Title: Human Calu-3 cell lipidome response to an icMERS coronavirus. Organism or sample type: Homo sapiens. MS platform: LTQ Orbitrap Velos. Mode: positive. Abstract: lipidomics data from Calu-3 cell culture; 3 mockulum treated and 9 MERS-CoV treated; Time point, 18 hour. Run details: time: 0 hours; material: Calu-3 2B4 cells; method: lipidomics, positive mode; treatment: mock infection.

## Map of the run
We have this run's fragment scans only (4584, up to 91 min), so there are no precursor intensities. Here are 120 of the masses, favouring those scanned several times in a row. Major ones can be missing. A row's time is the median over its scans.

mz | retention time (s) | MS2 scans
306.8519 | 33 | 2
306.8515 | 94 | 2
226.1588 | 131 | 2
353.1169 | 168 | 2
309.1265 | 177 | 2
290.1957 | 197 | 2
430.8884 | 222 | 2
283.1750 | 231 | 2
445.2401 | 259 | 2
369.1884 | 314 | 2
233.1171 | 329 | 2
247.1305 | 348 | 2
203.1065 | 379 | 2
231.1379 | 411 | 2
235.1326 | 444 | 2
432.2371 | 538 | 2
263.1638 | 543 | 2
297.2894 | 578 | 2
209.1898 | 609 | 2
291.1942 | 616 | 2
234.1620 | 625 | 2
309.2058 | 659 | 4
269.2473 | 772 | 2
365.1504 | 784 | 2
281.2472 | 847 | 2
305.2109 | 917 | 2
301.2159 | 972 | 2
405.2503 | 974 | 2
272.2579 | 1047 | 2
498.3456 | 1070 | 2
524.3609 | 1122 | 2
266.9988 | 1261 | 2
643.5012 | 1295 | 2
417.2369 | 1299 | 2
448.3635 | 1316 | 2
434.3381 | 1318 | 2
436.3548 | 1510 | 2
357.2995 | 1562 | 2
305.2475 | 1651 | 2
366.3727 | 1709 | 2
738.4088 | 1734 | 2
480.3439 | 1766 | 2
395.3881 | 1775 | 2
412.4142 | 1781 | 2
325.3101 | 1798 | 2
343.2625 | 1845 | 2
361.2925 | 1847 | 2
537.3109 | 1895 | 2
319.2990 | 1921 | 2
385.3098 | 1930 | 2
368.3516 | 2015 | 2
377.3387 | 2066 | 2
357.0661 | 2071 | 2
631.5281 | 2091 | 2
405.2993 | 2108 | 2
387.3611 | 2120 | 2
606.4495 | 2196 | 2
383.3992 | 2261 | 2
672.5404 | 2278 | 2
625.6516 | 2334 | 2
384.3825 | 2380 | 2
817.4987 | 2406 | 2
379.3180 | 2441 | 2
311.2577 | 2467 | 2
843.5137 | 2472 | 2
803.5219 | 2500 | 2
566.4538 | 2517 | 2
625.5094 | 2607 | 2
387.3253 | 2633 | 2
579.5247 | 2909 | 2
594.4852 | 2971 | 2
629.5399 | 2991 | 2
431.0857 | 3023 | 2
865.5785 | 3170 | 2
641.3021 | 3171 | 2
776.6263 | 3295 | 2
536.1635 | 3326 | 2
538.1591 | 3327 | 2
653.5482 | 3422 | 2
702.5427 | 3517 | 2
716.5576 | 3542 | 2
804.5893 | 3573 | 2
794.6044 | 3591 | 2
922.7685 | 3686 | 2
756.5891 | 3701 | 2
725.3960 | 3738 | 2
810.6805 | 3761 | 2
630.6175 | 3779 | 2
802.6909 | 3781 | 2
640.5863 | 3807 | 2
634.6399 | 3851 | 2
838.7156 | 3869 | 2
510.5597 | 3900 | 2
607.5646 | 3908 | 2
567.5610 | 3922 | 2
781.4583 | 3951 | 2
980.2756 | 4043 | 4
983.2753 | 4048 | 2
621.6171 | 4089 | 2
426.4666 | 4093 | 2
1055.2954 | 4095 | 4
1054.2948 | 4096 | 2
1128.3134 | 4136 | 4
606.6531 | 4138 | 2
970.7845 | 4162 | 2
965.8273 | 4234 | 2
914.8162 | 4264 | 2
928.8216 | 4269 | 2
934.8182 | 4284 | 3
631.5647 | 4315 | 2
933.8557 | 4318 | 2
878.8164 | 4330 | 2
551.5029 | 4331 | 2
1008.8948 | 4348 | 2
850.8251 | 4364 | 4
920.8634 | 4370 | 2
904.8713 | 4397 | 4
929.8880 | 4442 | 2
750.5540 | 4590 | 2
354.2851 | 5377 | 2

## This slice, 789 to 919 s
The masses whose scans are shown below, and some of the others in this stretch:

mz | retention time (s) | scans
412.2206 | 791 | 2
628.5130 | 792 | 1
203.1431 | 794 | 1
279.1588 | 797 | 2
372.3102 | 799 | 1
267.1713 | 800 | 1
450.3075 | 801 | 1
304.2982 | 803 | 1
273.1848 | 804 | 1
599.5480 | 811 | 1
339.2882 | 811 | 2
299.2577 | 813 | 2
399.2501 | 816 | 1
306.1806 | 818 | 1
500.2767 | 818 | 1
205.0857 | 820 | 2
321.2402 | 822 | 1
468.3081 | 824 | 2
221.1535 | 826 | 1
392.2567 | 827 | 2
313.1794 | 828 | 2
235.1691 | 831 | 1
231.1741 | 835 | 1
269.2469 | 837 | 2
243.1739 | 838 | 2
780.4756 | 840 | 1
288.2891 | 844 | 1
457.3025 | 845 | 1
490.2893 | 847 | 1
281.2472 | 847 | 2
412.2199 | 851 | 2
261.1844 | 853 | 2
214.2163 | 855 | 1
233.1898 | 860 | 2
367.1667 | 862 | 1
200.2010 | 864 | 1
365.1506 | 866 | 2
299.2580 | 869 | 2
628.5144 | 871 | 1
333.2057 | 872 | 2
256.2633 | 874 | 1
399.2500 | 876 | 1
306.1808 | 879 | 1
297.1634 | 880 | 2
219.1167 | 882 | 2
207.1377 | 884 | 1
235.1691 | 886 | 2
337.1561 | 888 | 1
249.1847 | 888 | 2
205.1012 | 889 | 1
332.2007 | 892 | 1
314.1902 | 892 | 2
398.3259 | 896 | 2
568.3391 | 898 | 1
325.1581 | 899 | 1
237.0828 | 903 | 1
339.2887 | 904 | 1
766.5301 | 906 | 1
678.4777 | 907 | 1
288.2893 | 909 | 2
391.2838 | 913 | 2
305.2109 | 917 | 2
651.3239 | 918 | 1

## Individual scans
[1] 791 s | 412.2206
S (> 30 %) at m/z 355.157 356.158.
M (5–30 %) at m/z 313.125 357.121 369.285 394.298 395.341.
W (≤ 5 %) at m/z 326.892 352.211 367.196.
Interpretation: Best ion formula, uncertain: C21H31N3NaO4+. This ion alone may not settle the call.
Peak assignments: 356.158: C17H23N3NaO4+ loss of C4H8

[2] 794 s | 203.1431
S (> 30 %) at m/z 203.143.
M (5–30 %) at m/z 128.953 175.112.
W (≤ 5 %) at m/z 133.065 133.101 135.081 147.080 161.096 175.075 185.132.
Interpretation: Best ion formula, uncertain: C14H19O+.
Peak assignments: 203.143: C14H19O+ precursor | 185.132: C14H17+ loss of H2O | 175.112: C12H15O+ loss of C2H4 | 161.096: C11H13O+ loss of C3H6 | 147.080: C10H11O+ loss of C4H8 | 135.081: C9H11O+ loss of C5H8 | 133.101: C10H13+ loss of C4H6O | 133.065: C9H9O+ loss of C5H10

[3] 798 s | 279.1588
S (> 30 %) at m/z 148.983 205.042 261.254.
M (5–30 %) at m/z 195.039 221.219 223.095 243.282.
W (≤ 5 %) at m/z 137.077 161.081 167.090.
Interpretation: Composition C16H23O4+; not identified further. A better scan would help confirm this. Some main peaks are unassigned, so the spectrum may be mixed.

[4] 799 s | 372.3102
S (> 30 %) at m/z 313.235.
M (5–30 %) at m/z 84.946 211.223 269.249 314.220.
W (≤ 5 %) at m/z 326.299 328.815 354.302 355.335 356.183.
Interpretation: Best ion formula, uncertain: C21H42NO4+.

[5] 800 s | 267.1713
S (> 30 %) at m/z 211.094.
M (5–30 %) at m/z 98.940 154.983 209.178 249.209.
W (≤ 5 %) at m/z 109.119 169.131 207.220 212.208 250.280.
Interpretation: Composition C12H28O4P+; not identified further. A better scan would help confirm this. Some main peaks are unassigned, so the spectrum may be mixed.

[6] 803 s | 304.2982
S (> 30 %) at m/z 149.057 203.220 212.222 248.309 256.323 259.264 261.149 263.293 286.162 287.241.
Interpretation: Best ion formula, uncertain: C21H38N+. A better scan would help confirm this.

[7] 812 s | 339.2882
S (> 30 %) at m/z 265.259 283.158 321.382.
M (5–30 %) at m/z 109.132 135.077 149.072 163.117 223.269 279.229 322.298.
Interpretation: Composition C21H39O3+; not identified further. A better scan would help confirm this. Some main peaks are unassigned, so the spectrum may be mixed.

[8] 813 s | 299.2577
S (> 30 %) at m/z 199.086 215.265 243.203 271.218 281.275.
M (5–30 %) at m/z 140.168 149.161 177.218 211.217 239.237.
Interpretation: Best ion formula, uncertain: C18H35O3+. Some main peaks are unassigned, so the spectrum may be mixed.

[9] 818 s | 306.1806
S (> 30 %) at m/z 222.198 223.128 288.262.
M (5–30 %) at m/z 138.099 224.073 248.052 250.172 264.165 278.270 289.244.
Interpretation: Best ion formula, uncertain: C16H24N3O3+. A better scan would help confirm this.

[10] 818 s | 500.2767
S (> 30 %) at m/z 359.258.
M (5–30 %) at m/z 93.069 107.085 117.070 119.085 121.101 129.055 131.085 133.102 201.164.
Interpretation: LPE 20:5, C25H42NO7P, [M+H]+; lysophosphatidylethanolamine by its class-specific fragments.
Peak assignments: 359.258: C23H35O3+ loss of C2H8NO4P | 201.164: C15H21+ | 133.102: C10H13+ | 131.085: C10H11+ | 129.055: C6H9O3+ | 121.101: C9H13+ | 119.085: C9H11+ | 117.070: C9H9+ | 107.085: C8H11+ | 93.069: C7H9+

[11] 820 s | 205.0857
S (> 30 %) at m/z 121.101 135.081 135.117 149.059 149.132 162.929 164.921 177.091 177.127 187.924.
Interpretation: Composition C12H13O3+; not identified further. A better scan would help confirm this.

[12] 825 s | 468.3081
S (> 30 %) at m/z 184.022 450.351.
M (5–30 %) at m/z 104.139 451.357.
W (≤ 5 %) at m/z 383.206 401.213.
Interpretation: Best ion formula, uncertain: C22H47NO7P+. A better scan would help confirm this. Some main peaks are unassigned, so the spectrum may be mixed.

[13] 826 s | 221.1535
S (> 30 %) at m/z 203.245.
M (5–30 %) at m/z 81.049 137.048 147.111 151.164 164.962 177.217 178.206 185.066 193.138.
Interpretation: Composition C14H21O2+; not identified further. A better scan would help confirm this. Some main peaks are unassigned, so the spectrum may be mixed.

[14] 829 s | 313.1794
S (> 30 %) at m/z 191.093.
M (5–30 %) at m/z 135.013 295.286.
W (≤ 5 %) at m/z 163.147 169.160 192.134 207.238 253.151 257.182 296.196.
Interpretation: Composition C20H25O3+; not identified further. A better scan would help confirm this. Some main peaks are unassigned, so the spectrum may be mixed.

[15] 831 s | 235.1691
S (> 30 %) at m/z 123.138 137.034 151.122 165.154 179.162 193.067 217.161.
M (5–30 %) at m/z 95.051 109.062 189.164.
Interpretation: Composition C15H23O2+; not identified further. A better scan would help confirm this. Some main peaks are unassigned, so the spectrum may be mixed.

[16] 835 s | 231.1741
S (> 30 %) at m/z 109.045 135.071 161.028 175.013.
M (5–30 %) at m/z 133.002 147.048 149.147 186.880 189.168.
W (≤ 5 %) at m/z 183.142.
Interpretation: Composition C16H23O+; not identified further. A better scan would help confirm this. Some main peaks are unassigned, so the spectrum may be mixed.

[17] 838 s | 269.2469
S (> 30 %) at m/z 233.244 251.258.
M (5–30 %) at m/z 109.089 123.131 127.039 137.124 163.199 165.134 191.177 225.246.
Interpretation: Composition C17H33O2+; not identified further. A better scan would help confirm this. Some main peaks are unassigned, so the spectrum may be mixed.

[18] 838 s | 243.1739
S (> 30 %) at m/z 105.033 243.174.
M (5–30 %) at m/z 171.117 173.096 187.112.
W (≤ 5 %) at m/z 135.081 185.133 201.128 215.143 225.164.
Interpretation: Composition C17H23O+; not identified further.
Peak assignments: 243.174: C17H23O+ precursor | 225.164: C17H21+ loss of H2O | 215.143: C15H19O+ loss of C2H4 | 201.128: C14H17O+ loss of C3H6 | 187.112: C13H15O+ loss of C4H8 | 185.133: C14H17+ loss of C3H6O | 173.096: C12H13O+ loss of C5H10 | 171.117: C13H15+ loss of C4H8O | 135.081: C9H11O+ loss of C8H12 | 105.033: C7H5O+ loss of C10H18

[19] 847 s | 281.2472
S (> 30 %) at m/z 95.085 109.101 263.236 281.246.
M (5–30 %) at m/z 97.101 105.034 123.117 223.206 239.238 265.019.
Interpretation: Composition C18H33O2+; not identified further.
Peak assignments: 281.246: C18H33O2+ precursor | 263.236: C18H31O+ loss of H2O | 223.206: C15H27O+ loss of C3H6O | 123.117: C9H15+ loss of C9H18O2 | 109.101: C8H13+ loss of C10H20O2 | 97.101: C7H13+ loss of C11H20O2 | 95.085: C7H11+ loss of C11H22O2

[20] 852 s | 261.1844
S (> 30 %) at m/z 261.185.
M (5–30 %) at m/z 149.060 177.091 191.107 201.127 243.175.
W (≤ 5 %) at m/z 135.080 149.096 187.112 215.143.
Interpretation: Likely formula C17H24O2 ([M+H]+, ion C17H25O2+).
Peak assignments: 261.185: C17H25O2+ precursor | 243.175: C17H23O+ loss of H2O | 215.143: C15H19O+ loss of C2H6O | 201.127: C14H17O+ loss of C3H8O | 191.107: C12H15O2+ loss of C5H10 | 187.112: C13H15O+ loss of C4H10O | 177.091: C11H13O2+ loss of C6H12 | 149.096: C10H13O+ loss of C7H12O | 149.060: C9H9O2+ loss of C8H16 | 135.080: C9H11O+ loss of C8H14O

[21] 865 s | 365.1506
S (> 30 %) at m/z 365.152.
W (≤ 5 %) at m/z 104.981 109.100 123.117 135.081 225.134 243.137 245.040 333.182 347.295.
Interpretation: Best ion formula, uncertain: C24H22NaO2+. This ion alone may not settle the call.

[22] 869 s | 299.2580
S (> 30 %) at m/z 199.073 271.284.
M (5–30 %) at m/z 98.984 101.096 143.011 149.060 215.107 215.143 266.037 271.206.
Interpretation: Best ion formula, uncertain: C18H35O3+. This ion alone may not settle the call.

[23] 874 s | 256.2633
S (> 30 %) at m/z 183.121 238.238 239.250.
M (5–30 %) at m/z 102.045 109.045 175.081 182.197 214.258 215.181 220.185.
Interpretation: Best ion formula, uncertain: C16H34NO+. Some main peaks are unassigned, so the spectrum may be mixed.

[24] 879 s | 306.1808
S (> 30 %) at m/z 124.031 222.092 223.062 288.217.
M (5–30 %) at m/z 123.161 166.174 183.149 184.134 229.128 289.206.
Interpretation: Best ion formula, uncertain: C16H24N3O3+. A better scan would help confirm this. Some main peaks are unassigned, so the spectrum may be mixed.

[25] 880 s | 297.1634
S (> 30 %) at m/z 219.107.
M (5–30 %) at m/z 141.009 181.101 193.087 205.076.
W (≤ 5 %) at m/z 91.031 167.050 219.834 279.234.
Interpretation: Composition C23H21+; not identified further. A better scan would help confirm this. Some main peaks are unassigned, so the spectrum may be mixed.

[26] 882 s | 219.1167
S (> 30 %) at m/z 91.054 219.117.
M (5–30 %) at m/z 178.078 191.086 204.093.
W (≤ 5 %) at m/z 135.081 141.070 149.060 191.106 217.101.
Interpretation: Best ion formula, uncertain: C17H15+.
Peak assignments: 219.117: C17H15+ precursor | 204.093: C16H12+• | 191.086: C15H11+ loss of C2H4 | 178.078: C14H10+• | 141.070: C11H9+ loss of C6H6 | 91.054: C7H7+ loss of C10H8

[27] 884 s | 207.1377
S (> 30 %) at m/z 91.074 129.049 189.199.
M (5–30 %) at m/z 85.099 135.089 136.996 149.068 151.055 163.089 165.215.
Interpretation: Composition C13H19O2+; not identified further. A better scan would help confirm this. Some main peaks are unassigned, so the spectrum may be mixed.

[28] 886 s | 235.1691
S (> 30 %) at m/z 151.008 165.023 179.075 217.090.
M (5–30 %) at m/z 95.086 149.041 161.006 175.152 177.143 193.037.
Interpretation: Composition C15H23O2+; not identified further. A better scan would help confirm this. Some main peaks are unassigned, so the spectrum may be mixed.

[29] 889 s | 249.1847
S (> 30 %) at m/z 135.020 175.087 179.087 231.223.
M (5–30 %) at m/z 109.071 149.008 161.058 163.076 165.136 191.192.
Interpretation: Composition C16H25O2+; not identified further. A better scan would help confirm this. Some main peaks are unassigned, so the spectrum may be mixed.

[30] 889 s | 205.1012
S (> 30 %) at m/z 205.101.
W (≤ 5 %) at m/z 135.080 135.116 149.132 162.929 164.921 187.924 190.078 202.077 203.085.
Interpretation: Best ion formula, uncertain: C16H13+. The call may need more than this one scan.

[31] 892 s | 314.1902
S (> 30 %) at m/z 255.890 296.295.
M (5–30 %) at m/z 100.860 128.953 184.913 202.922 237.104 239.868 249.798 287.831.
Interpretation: Best ion formula, uncertain: C23H24N+. This ion alone may not settle the call.

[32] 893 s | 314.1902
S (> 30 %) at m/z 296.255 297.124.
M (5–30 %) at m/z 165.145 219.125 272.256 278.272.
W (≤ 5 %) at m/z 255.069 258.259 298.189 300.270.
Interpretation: Best ion formula, uncertain: C23H24N+. This ion alone may not settle the call. Some main peaks are unassigned, so the spectrum may be mixed.

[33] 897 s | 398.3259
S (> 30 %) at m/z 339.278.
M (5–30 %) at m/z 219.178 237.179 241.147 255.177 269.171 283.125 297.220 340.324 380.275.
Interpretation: Best ion formula, uncertain: C23H44NO4+.

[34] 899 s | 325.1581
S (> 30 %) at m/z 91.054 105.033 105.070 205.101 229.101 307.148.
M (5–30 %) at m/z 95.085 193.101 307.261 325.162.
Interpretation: Best ion formula, uncertain: C24H21O+.
Peak assignments: 325.162: C24H21O+ precursor | 307.148: C24H19+ loss of H2O | 229.101: C18H13+ loss of C6H8O | 205.101: C16H13+ loss of C8H8O | 193.101: C15H13+ loss of C9H8O | 105.070: C8H9+ | 105.033: C7H5O+ | 95.085: C7H11+ | 91.054: C7H7+

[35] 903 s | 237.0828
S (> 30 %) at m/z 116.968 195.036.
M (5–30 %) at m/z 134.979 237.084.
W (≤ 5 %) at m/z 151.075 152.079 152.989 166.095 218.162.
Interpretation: Reads as inorganic or metal-containing ion.

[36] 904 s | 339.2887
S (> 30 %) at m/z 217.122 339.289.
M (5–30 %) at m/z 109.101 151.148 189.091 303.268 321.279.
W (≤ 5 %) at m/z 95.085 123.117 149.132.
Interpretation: Composition C21H39O3+; not identified further. Some main peaks are unassigned, so the spectrum may be mixed.

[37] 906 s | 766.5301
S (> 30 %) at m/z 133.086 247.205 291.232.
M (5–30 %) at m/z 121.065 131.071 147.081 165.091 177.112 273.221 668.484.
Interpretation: [M+NH4]+ of C39H72O13; a weak lead is CCCCCCCCCc1ccc(OCCOCCOCCOCCOCCOCCOCCOCCOCCOCCOCCOCCO)cc1 or something close to it. Likely class: Phenol ethers.
Chance of each structure for C39H72O13 [M+NH4]+: CCCCCCCCCc1ccc(OCCOCCOCCOCCOCCOCCOCCOCCOCCOCCOCCOCCO)cc1: 0.36 | CCC(C)CCC(CC)c1ccc(OCCOCCOCCOCCOCCOCCOCCOCCOCCOCCOCCOCCO)cc1: 0.04 | CCCCCCC(C)(C)c1ccc(OCCOCCOCCOCCOCCOCCOCCOCCOCCOCCOCCOCCO)cc1: 0.03 | other: 0.57
Peak assignments: 291.232: C19H31O2+ | 273.221: C19H29O+ | 247.205: C17H27O+ | 177.112: C8H17O4+ | 165.091: C10H13O2+ | 147.081: C10H11O+ | 133.086: C6H13O3+ | 131.071: C6H11O3+ | 121.065: C8H9O+

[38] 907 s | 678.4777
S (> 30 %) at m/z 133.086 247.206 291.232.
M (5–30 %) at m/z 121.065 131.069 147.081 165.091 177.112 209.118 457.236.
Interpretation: [M+NH4]+ of C35H64O11; a weak lead is CCCCCCCCCc1ccc(OCCOCCOCCOCCOCCOCCOCCOCCOCCOCCO)cc1 or something close to it. Likely class: Phenol ethers.
Chance of each structure for C35H64O11 [M+NH4]+: CCCCCCCCCc1ccc(OCCOCCOCCOCCOCCOCCOCCOCCOCCOCCO)cc1: 0.34 | CC(C)CC(C)CC(C)c1ccc(OCCOCCOCCOCCOCCOCCOCCOCCOCCOCCO)cc1: 0.06 | CCC(C)CCC(CC)c1ccc(OCCOCCOCCOCCOCCOCCOCCOCCOCCOCCO)cc1: 0.06 | CCCCCCC(C)(C)c1ccc(OCCOCCOCCOCCOCCOCCOCCOCCOCCOCCO)cc1: 0.04 | CC(C)CCCCCCc1ccc(OCCOCCOCCOCCOCCOCCOCCOCCOCCOCCO)cc1: 0.03 | other: 0.47
Peak assignments: 291.232: C19H31O2+ | 247.206: C17H27O+ | 177.112: C8H17O4+ | 165.091: C10H13O2+ | 147.081: C10H11O+ | 133.086: C6H13O3+ | 131.069: C6H11O3+ | 121.065: C8H9O+

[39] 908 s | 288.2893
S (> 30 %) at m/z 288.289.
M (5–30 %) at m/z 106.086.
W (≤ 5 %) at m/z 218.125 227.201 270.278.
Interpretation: Composition C17H38NO2+; not identified further.
Peak assignments: 288.289: C17H38NO2+ precursor | 270.278: C17H36NO+ loss of H2O | 106.086: C4H12NO2+ loss of C13H26

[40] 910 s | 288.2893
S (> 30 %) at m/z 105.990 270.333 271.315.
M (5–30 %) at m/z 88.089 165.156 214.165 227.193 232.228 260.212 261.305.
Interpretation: Likely formula C17H37NO2 ([M+H]+, ion C17H38NO2+). Some main peaks are unassigned, so the spectrum may be mixed.

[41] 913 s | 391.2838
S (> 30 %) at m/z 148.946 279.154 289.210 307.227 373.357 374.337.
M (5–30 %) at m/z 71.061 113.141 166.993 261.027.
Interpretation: Best ion formula, uncertain: C24H39O4+. Some main peaks are unassigned, so the spectrum may be mixed.

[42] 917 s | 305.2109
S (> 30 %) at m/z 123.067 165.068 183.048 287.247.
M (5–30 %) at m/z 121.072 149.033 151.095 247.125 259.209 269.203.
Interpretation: Composition C19H29O3+; not identified further. A better scan would help confirm this. Some main peaks are unassigned, so the spectrum may be mixed.

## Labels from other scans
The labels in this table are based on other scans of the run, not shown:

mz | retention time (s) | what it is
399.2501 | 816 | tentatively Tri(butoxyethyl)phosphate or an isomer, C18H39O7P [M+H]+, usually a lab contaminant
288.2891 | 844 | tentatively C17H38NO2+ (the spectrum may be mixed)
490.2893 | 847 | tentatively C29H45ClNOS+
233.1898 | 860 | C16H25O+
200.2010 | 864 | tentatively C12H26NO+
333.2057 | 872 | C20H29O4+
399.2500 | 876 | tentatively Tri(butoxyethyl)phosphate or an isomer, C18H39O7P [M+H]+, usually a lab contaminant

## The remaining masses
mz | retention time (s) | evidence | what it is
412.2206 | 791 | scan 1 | tentatively C21H31N3NaO4+
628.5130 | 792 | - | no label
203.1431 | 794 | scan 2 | tentatively C14H19O+
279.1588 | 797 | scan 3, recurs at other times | probably C16H23O4+ (the spectrum may be mixed) (perhaps background, or a peak's tail)
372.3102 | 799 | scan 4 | tentatively C21H42NO4+
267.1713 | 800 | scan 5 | probably C12H28O4P+ (the spectrum may be mixed)
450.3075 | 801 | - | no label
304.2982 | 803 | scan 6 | tentatively C21H38N+
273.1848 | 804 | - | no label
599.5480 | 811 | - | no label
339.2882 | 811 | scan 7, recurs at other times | probably C21H39O3+ (the spectrum may be mixed) (perhaps background, or a peak's tail)
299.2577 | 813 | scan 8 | tentatively C18H35O3+ (the spectrum may be mixed)
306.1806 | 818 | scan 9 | tentatively C16H24N3O3+
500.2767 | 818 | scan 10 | LPE 20:5, C25H42NO7P [M+H]+
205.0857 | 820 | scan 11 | probably C12H13O3+
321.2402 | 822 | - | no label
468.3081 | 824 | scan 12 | tentatively C22H47NO7P+ (the spectrum may be mixed)
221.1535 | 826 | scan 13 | probably C14H21O2+ (the spectrum may be mixed)
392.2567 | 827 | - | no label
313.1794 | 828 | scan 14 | probably C20H25O3+ (the spectrum may be mixed)
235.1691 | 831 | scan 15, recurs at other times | probably C15H23O2+ (the spectrum may be mixed) (perhaps background, or a peak's tail)
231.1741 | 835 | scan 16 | probably C16H23O+ (the spectrum may be mixed)
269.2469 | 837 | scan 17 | probably C17H33O2+ (the spectrum may be mixed)
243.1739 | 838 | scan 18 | C17H23O+
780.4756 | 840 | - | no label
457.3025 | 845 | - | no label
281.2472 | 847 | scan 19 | C18H33O2+
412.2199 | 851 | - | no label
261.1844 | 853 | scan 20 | probably C17H24O2 [M+H]+
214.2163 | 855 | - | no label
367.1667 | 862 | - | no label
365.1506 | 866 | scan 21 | tentatively C24H22NaO2+
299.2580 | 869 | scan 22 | tentatively C18H35O3+
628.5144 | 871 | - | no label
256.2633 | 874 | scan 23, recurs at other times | tentatively C16H34NO+ (the spectrum may be mixed) (perhaps background, or a peak's tail)
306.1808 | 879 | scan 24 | tentatively C16H24N3O3+ (the spectrum may be mixed)
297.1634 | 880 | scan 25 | probably C23H21+ (the spectrum may be mixed)
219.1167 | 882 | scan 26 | tentatively C17H15+
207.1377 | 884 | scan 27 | probably C13H19O2+ (the spectrum may be mixed)
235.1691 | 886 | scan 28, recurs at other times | probably C15H23O2+ (the spectrum may be mixed) (perhaps background, or a peak's tail)
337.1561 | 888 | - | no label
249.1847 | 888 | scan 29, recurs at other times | probably C16H25O2+ (the spectrum may be mixed) (perhaps background, or a peak's tail)
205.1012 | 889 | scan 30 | tentatively C16H13+
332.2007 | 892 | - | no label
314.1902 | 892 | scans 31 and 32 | tentatively C23H24N+
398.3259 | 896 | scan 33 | tentatively C23H44NO4+
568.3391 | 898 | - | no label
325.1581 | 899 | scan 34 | tentatively C24H21O+
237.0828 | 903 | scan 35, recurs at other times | probably an inorganic or metal-containing ion (perhaps background, or a peak's tail)
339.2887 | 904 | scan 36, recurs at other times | probably C21H39O3+ (the spectrum may be mixed) (perhaps background, or a peak's tail)
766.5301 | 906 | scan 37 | tentatively CCCCCCCCCc1ccc(OCCOCCOCCOCCOCCOCCOCCOCCOCCOCCOCCOCCO)cc1 or an isomer, C39H72O13 [M+NH4]+, usually a lab contaminant
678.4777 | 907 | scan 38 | tentatively CCCCCCCCCc1ccc(OCCOCCOCCOCCOCCOCCOCCOCCOCCOCCO)cc1 or an isomer, C35H64O11 [M+NH4]+, usually a lab contaminant
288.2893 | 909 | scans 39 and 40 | probably C17H37NO2 [M+H]+ (the spectrum may be mixed)
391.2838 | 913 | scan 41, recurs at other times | tentatively C24H39O4+ (the spectrum may be mixed) (perhaps background, or a peak's tail)
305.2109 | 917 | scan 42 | probably C19H29O3+ (the spectrum may be mixed)
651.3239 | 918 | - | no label